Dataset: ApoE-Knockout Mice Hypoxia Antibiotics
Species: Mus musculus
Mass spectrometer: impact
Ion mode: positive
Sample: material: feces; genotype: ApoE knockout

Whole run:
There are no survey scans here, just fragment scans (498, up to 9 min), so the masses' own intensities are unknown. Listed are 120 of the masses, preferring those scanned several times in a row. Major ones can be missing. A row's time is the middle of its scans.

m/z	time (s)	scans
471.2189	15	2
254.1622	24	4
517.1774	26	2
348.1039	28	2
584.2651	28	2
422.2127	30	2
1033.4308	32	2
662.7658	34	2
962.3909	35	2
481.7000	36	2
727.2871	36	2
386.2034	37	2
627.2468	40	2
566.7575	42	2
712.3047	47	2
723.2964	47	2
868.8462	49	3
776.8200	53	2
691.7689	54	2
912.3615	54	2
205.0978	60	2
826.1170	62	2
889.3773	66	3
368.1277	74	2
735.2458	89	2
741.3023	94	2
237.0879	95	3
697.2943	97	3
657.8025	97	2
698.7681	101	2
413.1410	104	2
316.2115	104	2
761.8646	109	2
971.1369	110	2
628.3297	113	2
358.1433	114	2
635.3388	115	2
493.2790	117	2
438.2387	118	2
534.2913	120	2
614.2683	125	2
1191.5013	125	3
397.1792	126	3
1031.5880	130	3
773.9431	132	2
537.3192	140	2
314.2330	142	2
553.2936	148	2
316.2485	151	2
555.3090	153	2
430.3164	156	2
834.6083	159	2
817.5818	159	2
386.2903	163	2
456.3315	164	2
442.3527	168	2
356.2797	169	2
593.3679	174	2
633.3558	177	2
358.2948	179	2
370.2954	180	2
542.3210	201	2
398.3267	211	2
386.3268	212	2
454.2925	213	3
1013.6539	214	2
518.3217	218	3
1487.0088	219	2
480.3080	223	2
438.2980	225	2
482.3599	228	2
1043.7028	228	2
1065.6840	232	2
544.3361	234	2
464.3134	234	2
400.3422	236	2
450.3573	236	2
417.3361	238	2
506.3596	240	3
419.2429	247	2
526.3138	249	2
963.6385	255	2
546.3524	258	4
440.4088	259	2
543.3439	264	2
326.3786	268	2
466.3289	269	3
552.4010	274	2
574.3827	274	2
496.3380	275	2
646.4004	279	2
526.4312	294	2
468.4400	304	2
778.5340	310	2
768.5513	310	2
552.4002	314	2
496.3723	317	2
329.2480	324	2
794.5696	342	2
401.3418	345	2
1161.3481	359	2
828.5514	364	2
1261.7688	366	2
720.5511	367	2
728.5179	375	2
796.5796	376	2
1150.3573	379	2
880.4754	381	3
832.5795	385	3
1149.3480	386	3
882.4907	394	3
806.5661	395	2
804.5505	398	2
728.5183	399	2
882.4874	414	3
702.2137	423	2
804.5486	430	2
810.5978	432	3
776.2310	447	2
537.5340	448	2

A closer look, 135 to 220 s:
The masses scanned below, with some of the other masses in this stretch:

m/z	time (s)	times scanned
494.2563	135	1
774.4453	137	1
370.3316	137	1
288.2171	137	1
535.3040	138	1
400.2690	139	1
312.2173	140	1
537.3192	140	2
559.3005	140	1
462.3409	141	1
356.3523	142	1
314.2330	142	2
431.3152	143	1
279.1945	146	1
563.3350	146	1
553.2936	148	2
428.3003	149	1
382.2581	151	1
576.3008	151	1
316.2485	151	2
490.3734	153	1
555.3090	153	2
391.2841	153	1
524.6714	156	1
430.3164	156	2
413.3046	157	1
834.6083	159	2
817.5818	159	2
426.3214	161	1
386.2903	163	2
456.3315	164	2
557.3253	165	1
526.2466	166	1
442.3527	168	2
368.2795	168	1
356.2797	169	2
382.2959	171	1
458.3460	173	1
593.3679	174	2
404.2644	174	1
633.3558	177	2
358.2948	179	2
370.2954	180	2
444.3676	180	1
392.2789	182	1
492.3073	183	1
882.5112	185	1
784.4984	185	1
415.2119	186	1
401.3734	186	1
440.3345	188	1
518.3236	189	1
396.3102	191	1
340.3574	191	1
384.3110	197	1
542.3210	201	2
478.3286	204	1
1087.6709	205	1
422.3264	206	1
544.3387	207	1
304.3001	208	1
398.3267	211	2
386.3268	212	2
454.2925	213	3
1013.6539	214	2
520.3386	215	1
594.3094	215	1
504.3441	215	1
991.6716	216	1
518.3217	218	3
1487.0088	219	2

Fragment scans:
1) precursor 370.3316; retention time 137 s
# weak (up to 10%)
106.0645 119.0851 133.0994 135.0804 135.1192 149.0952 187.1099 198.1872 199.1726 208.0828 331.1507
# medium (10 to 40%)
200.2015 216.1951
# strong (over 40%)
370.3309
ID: Fragments: 216.1951 C12H26NO2+, 200.2015 C12H26NO+, 149.0952 C10H13O+, 135.0804 C9H11O+, 119.0851 C9H11+, 106.0645 C7H8N+. Composition C22H44NO3+; not identified further.

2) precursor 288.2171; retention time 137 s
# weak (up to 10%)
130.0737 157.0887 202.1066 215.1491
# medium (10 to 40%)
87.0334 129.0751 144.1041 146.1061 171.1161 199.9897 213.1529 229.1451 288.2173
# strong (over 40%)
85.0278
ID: Peaks explained: 202.1066 C9H16NO4+, 171.1161 C13H15+, 85.0278 C4H5O2+. Best ion formula, uncertain: C15H30NO4+. Likely class: Fatty Acyls.

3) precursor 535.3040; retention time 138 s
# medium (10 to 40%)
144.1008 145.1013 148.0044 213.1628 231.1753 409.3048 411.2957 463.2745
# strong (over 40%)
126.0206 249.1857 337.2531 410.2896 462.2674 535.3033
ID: Fragment formulas: 410.2896 C23H40NO5+, 249.1857 C16H25O2+, 145.1013 C11H13+. C25H47N2O8S+; most likely C25H46N2O8S as [M+H]+. No structure assigned.
Structure candidates for C25H46N2O8S [M+H]+, most likely first: C[N+](C)(C)CC(CC(=O)[O-])OC(=O)CCCCCCCC=CCCCCCC(=O)NCCS(=O)(=O)O (in silico), p=21%; something else, p=79%

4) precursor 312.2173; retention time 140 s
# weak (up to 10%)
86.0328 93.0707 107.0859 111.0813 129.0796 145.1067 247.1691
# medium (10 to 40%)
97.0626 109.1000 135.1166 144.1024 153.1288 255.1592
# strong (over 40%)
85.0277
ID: Assigned product ions: 255.1592 C14H23O4+, 144.1024 C7H14NO2+, 135.1166 C10H15+, 85.0277 C4H5O2+. C17H30NO4+; most likely C17H29NO4 as [M+H]+. No structure assigned. Likely class: Fatty Acyls.

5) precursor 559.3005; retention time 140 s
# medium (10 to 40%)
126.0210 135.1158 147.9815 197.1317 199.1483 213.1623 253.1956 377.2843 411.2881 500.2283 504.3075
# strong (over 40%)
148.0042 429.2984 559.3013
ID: Mass differences fit C3H9N to 500.2283. C25H48N2NaO8S+; most likely C25H48N2O8S as [M+Na]+. No structure assigned. Likely class: Fatty Acyls. Another ion of the same compound would help confirm this.

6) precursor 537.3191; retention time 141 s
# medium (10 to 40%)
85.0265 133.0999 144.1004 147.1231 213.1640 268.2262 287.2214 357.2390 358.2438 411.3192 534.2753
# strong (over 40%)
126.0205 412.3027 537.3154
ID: Elutes with scan 5, and the two masses fit one molecule, C25H48N2O8S, as [M+Na]+ there and [M+H]+ here. Without that clue: Fragments with one fitting formula: 147.1231 C5H15N4O+.

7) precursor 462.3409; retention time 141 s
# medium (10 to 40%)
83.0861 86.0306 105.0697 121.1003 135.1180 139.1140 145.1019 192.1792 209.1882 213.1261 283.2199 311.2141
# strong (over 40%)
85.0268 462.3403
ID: Fragments with one fitting formula: 145.1019 C11H13+, 121.1003 C9H13+, 105.0697 C8H9+, 83.0861 C6H11+.

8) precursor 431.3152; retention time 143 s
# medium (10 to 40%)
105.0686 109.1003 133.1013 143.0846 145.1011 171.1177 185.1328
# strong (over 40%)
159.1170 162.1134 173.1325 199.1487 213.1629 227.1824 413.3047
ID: Mass differences fit H2O to 413.3047. Fragment formulas: 413.3047 C27H41O3+, 213.1629 C16H21+, 199.1487 C15H19+, 173.1325 C13H17+, 171.1177 C13H15+, 159.1170 C12H15+. Likely CC(CCCC(CO)C(=O)O)C1CCC2C3C(O)CC4CC(O)CCC4(C)C3CC(O)C12C or a close isomer (C27H46O6, [M+H-2H2O]+). Likely class: Steroids and steroid derivatives.

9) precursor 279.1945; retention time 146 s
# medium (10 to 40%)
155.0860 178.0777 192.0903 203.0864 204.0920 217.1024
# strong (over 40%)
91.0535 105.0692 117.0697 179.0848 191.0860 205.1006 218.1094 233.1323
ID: Fragments with one fitting formula: 117.0697 C9H9+, 105.0692 C8H9+, 91.0535 C7H7+.

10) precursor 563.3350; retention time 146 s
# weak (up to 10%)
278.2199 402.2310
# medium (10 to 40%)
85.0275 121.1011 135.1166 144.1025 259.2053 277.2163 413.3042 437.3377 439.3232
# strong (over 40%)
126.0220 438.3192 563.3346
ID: Fragment formulas: 277.2163 C18H29O2+, 126.0220 C2H8NO3S+. Best ion formula, uncertain: C27H51N2O8S+.
Structure candidates for C27H50N2O8S [M+H]+, most likely first: C[N+](C)(C)CC(CC(=O)[O-])OC(=O)CCCCCCCC=CCCCCCCCC(=O)NCCS(=O)(=O)O (in silico), p=18%; something else, p=82%

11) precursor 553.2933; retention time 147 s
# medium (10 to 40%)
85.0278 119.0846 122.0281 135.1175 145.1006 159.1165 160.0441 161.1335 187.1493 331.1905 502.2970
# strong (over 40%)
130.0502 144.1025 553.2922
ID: Fragments with one fitting formula: 161.1335 C12H17+, 159.1165 C12H15+, 144.1025 C7H14NO2+, 130.0502 C5H8NO3+, 85.0278 C4H5O2+.

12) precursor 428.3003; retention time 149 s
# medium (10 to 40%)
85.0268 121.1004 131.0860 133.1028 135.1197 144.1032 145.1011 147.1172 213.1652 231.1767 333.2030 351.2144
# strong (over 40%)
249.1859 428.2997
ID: Best ion formula, uncertain: C23H42NO6+. This scan alone may not settle the call.

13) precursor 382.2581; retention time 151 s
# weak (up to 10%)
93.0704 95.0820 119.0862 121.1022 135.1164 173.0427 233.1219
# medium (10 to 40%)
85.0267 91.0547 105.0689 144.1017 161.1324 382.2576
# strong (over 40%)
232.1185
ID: Peaks explained: 232.1185 C10H18NO5+, 144.1017 C7H14NO2+. C21H36NO5+; most likely C21H35NO5 as [M+H]+. No structure assigned.

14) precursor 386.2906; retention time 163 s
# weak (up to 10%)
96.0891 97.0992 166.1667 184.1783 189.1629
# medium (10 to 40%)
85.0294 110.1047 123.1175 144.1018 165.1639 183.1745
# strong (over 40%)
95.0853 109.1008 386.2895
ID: Fragments: 183.1745 C12H23O+, 165.1639 C12H21+, 109.1008 C8H13+, 95.0853 C7H11+. C21H40NO5+; most likely C21H39NO5 as [M+H]+. No structure assigned.

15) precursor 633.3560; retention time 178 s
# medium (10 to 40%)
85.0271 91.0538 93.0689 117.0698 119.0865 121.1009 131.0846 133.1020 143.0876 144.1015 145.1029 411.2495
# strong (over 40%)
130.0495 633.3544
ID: Fragments with one fitting formula: 131.0846 C10H11+, 130.0495 C5H8NO3+, 121.1009 C9H13+, 117.0698 C9H9+, 91.0538 C7H7+.

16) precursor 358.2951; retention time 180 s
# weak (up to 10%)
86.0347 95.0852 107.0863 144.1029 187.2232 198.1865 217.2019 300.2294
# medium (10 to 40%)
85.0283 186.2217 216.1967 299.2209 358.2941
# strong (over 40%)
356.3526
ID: Mass differences fit C3H9N to 299.2209. Fragments: 216.1967 C12H26NO2+, 85.0283 C4H5O2+. Best ion formula, uncertain: C20H40NO4+.

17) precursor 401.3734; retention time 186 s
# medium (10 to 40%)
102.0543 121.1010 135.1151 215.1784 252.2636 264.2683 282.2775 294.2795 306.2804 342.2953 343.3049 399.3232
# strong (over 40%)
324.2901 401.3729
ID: Assigned ions: 324.2901 C20H38NO2+, 306.2804 C20H36NO+, 282.2775 C18H36NO+, 215.1784 C16H23+, 121.1010 C9H13+, 102.0543 C4H8NO2+. Tentatively the lipid Cer 23:1;O2 (C23H45NO3, [M+NH4]+).

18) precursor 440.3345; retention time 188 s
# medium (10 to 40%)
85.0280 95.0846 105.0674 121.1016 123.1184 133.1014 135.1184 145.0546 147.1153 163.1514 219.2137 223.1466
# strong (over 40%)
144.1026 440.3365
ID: Best ion formula, uncertain: C25H46NO5+. This scan alone may not settle the call.

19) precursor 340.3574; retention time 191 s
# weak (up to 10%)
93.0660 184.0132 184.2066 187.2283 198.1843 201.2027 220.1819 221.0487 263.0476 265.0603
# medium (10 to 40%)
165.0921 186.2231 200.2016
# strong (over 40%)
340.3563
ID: Fragment formulas: 200.2016 C12H26NO+, 198.1843 C12H24NO+, 184.2066 C12H26N+. Best ion formula, uncertain: C22H46NO+.

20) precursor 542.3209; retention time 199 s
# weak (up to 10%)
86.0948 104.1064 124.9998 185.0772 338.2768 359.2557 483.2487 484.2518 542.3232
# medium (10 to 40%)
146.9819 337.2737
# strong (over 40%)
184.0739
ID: Peaks explained: 483.2487 C23H41NaO7P+, 337.2737 C21H37O3+, 146.9819 C2H5NaO4P+. Best ion formula, uncertain: C26H50NNaO7P+. Likely class: Glycerophospholipids.

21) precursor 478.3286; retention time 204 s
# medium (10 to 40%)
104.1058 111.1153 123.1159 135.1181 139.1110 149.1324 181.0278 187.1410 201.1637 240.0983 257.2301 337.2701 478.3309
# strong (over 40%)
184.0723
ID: Assigned ions: 201.1637 C15H21+, 184.0723 C5H15NO4P+, 149.1324 C11H17+, 139.1110 C9H15O+. Best ion formula, uncertain: C24H49NO6P+. Likely class: Glycerophospholipids.

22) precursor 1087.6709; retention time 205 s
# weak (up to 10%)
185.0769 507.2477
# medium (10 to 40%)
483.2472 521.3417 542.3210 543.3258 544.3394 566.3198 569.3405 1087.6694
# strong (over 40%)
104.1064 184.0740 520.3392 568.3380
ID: Best ion formula, uncertain: C56H101N2O14P2+. Another ion of the same compound would help confirm this. Much of the strong signal is not assigned to this ion.

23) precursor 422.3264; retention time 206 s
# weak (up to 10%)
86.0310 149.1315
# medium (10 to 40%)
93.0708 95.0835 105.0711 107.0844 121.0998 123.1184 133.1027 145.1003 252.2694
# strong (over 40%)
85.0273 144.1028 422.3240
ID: Composition C25H44NO4+; not identified further. This scan alone may not settle the call.

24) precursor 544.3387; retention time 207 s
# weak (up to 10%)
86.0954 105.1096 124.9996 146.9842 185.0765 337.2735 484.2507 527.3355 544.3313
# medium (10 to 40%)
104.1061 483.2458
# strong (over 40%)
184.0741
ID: Fragment formulas: 184.0741 C5H15NO4P+, 124.9996 C2H6O4P+, 104.1061 C5H14NO+, 86.0954 C5H12N+. Tentatively the lipid LPC 20:4 (C28H50NO7P, [M+H]+).

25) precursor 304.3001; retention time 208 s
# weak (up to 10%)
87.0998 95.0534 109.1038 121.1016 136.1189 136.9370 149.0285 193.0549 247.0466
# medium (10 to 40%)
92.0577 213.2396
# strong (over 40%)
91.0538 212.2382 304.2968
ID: Composition C21H38N+; not identified further. Likely class: Benzene and substituted derivatives. This scan alone may not settle the call.

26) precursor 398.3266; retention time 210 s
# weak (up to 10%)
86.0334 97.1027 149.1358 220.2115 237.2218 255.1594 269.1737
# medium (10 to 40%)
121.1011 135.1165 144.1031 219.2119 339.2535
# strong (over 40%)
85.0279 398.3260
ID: Assigned product ions: 339.2535 C20H35O4+, 219.2119 C16H27+, 121.1011 C9H13+, 85.0279 C4H5O2+. Fragments are those of a acylcarnitine. Mass fits CAR 16:1, C23H43NO4, as [M+H]+. The chain is known only by its carbons and double bonds.

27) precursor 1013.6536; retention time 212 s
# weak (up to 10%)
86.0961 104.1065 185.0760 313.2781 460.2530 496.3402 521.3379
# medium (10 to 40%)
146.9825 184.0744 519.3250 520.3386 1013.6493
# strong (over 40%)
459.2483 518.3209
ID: Composition C48H100N2NaO14P2+; not identified further. Likely class: Glycerophospholipids.

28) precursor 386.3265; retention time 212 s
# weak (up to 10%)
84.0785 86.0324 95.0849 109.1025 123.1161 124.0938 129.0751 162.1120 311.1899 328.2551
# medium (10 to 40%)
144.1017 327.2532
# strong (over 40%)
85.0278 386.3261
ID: Fragments: 327.2532 C19H35O4+, 144.1017 C7H14NO2+, 95.0849 C7H11+, 85.0278 C4H5O2+. Fragments are those of a acylcarnitine. Mass fits CAR 15:0, C22H43NO4, as [M+H]+.

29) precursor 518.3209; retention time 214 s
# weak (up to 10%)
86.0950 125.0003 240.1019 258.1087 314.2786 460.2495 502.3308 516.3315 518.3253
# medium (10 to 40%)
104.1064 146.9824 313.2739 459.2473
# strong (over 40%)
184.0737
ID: Assigned product ions: 459.2473 C21H41NaO7P+, 313.2739 C19H37O3+, 146.9824 C2H5NaO4P+, 104.1064 C5H14NO+. Composition C24H50NNaO7P+; not identified further. Likely class: Glycerophospholipids.

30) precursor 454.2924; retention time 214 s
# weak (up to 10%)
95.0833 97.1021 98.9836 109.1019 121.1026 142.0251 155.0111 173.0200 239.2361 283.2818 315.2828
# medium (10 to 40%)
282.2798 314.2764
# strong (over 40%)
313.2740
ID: Level 3: LPE 16:0 | C21H44NO7P | [M+H]+. Branching and the place of the chain on the backbone are not determined.

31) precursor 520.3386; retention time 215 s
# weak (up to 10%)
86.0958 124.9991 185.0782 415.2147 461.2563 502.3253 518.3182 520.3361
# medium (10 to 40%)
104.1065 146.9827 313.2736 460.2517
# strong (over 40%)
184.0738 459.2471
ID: Fragment formulas: 313.2736 C19H37O3+, 184.0738 C5H15NO4P+, 124.9991 C2H6O4P+, 104.1065 C5H14NO+. Tentatively the lipid LPC 18:2 (C26H50NO7P, [M+H]+).

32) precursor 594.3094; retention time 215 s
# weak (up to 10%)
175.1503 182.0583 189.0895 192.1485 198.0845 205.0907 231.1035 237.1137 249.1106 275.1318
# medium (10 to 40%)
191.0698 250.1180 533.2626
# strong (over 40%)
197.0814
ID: Unknown.

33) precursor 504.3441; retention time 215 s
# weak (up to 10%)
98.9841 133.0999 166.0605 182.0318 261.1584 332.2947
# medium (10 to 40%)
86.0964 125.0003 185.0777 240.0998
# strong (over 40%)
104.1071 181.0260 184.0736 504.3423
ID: Fragment formulas: 184.0736 C5H15NO4P+, 181.0260 C5H10O5P+, 125.0003 C2H6O4P+, 104.1071 C5H14NO+. Tentatively the lipid LPC O-18:3 (C26H50NO6P, [M+H]+).

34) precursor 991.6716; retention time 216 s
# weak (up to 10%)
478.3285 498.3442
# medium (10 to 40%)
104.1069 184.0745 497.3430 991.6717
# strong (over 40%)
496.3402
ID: Assigned product ions: 478.3285 C24H49NO6P+, 104.1069 C5H14NO+. Composition C48H101N2O14P2+; not identified further. Likely class: Glycerophospholipids.

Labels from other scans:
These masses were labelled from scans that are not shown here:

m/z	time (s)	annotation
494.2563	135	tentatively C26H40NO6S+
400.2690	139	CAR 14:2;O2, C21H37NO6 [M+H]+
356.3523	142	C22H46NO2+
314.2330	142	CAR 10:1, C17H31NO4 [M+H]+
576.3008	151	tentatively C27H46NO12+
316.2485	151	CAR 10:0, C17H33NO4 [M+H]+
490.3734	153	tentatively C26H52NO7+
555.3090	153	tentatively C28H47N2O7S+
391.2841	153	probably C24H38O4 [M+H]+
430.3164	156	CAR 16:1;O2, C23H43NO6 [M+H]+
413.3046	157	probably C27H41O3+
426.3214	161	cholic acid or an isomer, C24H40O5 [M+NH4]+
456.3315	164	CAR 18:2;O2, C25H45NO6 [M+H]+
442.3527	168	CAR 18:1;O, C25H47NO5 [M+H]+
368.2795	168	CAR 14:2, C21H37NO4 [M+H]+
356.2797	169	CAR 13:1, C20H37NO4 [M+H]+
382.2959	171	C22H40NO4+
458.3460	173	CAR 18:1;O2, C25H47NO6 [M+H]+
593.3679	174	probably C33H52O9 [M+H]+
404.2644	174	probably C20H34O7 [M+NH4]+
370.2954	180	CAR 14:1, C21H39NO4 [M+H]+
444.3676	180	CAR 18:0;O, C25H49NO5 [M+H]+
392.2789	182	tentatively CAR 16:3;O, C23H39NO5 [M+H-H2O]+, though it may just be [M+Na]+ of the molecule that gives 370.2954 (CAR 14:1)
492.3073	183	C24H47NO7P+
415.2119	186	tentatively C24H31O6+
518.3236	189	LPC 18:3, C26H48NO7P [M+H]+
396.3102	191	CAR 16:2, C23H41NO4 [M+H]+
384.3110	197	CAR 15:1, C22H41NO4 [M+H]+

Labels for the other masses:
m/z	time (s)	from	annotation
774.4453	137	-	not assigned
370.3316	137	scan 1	probably C22H44NO3+
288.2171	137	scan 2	tentatively C15H30NO4+
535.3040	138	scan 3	probably C25H46N2O8S [M+H]+
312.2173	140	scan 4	probably C17H29NO4 [M+H]+
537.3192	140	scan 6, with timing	probably [M+H]+ of the molecule that gives 559.3005 (C25H48N2O8S)
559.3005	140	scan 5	probably C25H48N2O8S [M+Na]+
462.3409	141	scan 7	not assigned
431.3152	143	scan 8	likely CC(CCCC(CO)C(=O)O)C1CCC2C3C(O)CC4CC(O)CCC4(C)C3CC(O)C12C or an isomer, C27H46O6 [M+H-2H2O]+
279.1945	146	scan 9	not assigned
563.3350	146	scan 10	tentatively C27H51N2O8S+
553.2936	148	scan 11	not assigned
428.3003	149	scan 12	tentatively C23H42NO6+
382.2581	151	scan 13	probably C21H35NO5 [M+H]+
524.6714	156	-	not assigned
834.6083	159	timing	probably [2M+NH4]+ of the molecule that gives 426.3214 (cholic acid or an isomer)
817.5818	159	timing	probably [2M+H]+ of the molecule that gives 426.3214 (cholic acid or an isomer)
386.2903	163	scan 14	probably C21H39NO5 [M+H]+
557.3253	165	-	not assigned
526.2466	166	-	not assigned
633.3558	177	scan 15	not assigned
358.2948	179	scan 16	tentatively C20H40NO4+
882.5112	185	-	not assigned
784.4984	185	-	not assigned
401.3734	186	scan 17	tentatively Cer 23:1;O2, C23H45NO3 [M+NH4]+
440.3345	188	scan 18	tentatively C25H46NO5+
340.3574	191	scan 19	tentatively C22H46NO+
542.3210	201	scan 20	tentatively C26H50NNaO7P+
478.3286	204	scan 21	tentatively C24H49NO6P+
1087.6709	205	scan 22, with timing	probably [2M+H]+ of the molecule that gives 544.3387 (tentatively LPC 20:4)
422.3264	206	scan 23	probably C25H44NO4+
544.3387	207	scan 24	tentatively LPC 20:4, C28H50NO7P [M+H]+
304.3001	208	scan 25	probably C21H38N+
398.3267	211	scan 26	CAR 16:1, C23H43NO4 [M+H]+
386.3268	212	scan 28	CAR 15:0, C22H43NO4 [M+H]+
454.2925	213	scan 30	LPE 16:0, C21H44NO7P [M+H]+
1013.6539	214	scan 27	C48H100N2NaO14P2+
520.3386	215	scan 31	tentatively LPC 18:2, C26H50NO7P [M+H]+
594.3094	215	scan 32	not assigned
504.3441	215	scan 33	tentatively LPC O-18:3, C26H50NO6P [M+H]+
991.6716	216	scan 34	C48H101N2O14P2+
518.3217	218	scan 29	C24H50NNaO7P+
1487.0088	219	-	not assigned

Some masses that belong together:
- At 140 s, 2 masses probably come from one molecule, C25H48N2O8S: 559.3005 [M+Na]+ and 537.3192 [M+H]+.
- At 161 s, 3 masses probably come from one molecule, cholic acid or an isomer (C24H40O5): 426.3214 [M+NH4]+, 817.5818 [2M+H]+ and 834.6083 [2M+NH4]+.
- At 207 s, 2 masses probably come from one molecule, tentatively LPC 20:4 (C28H50NO7P): 544.3387 [M+H]+ and 1087.6709 [2M+H]+.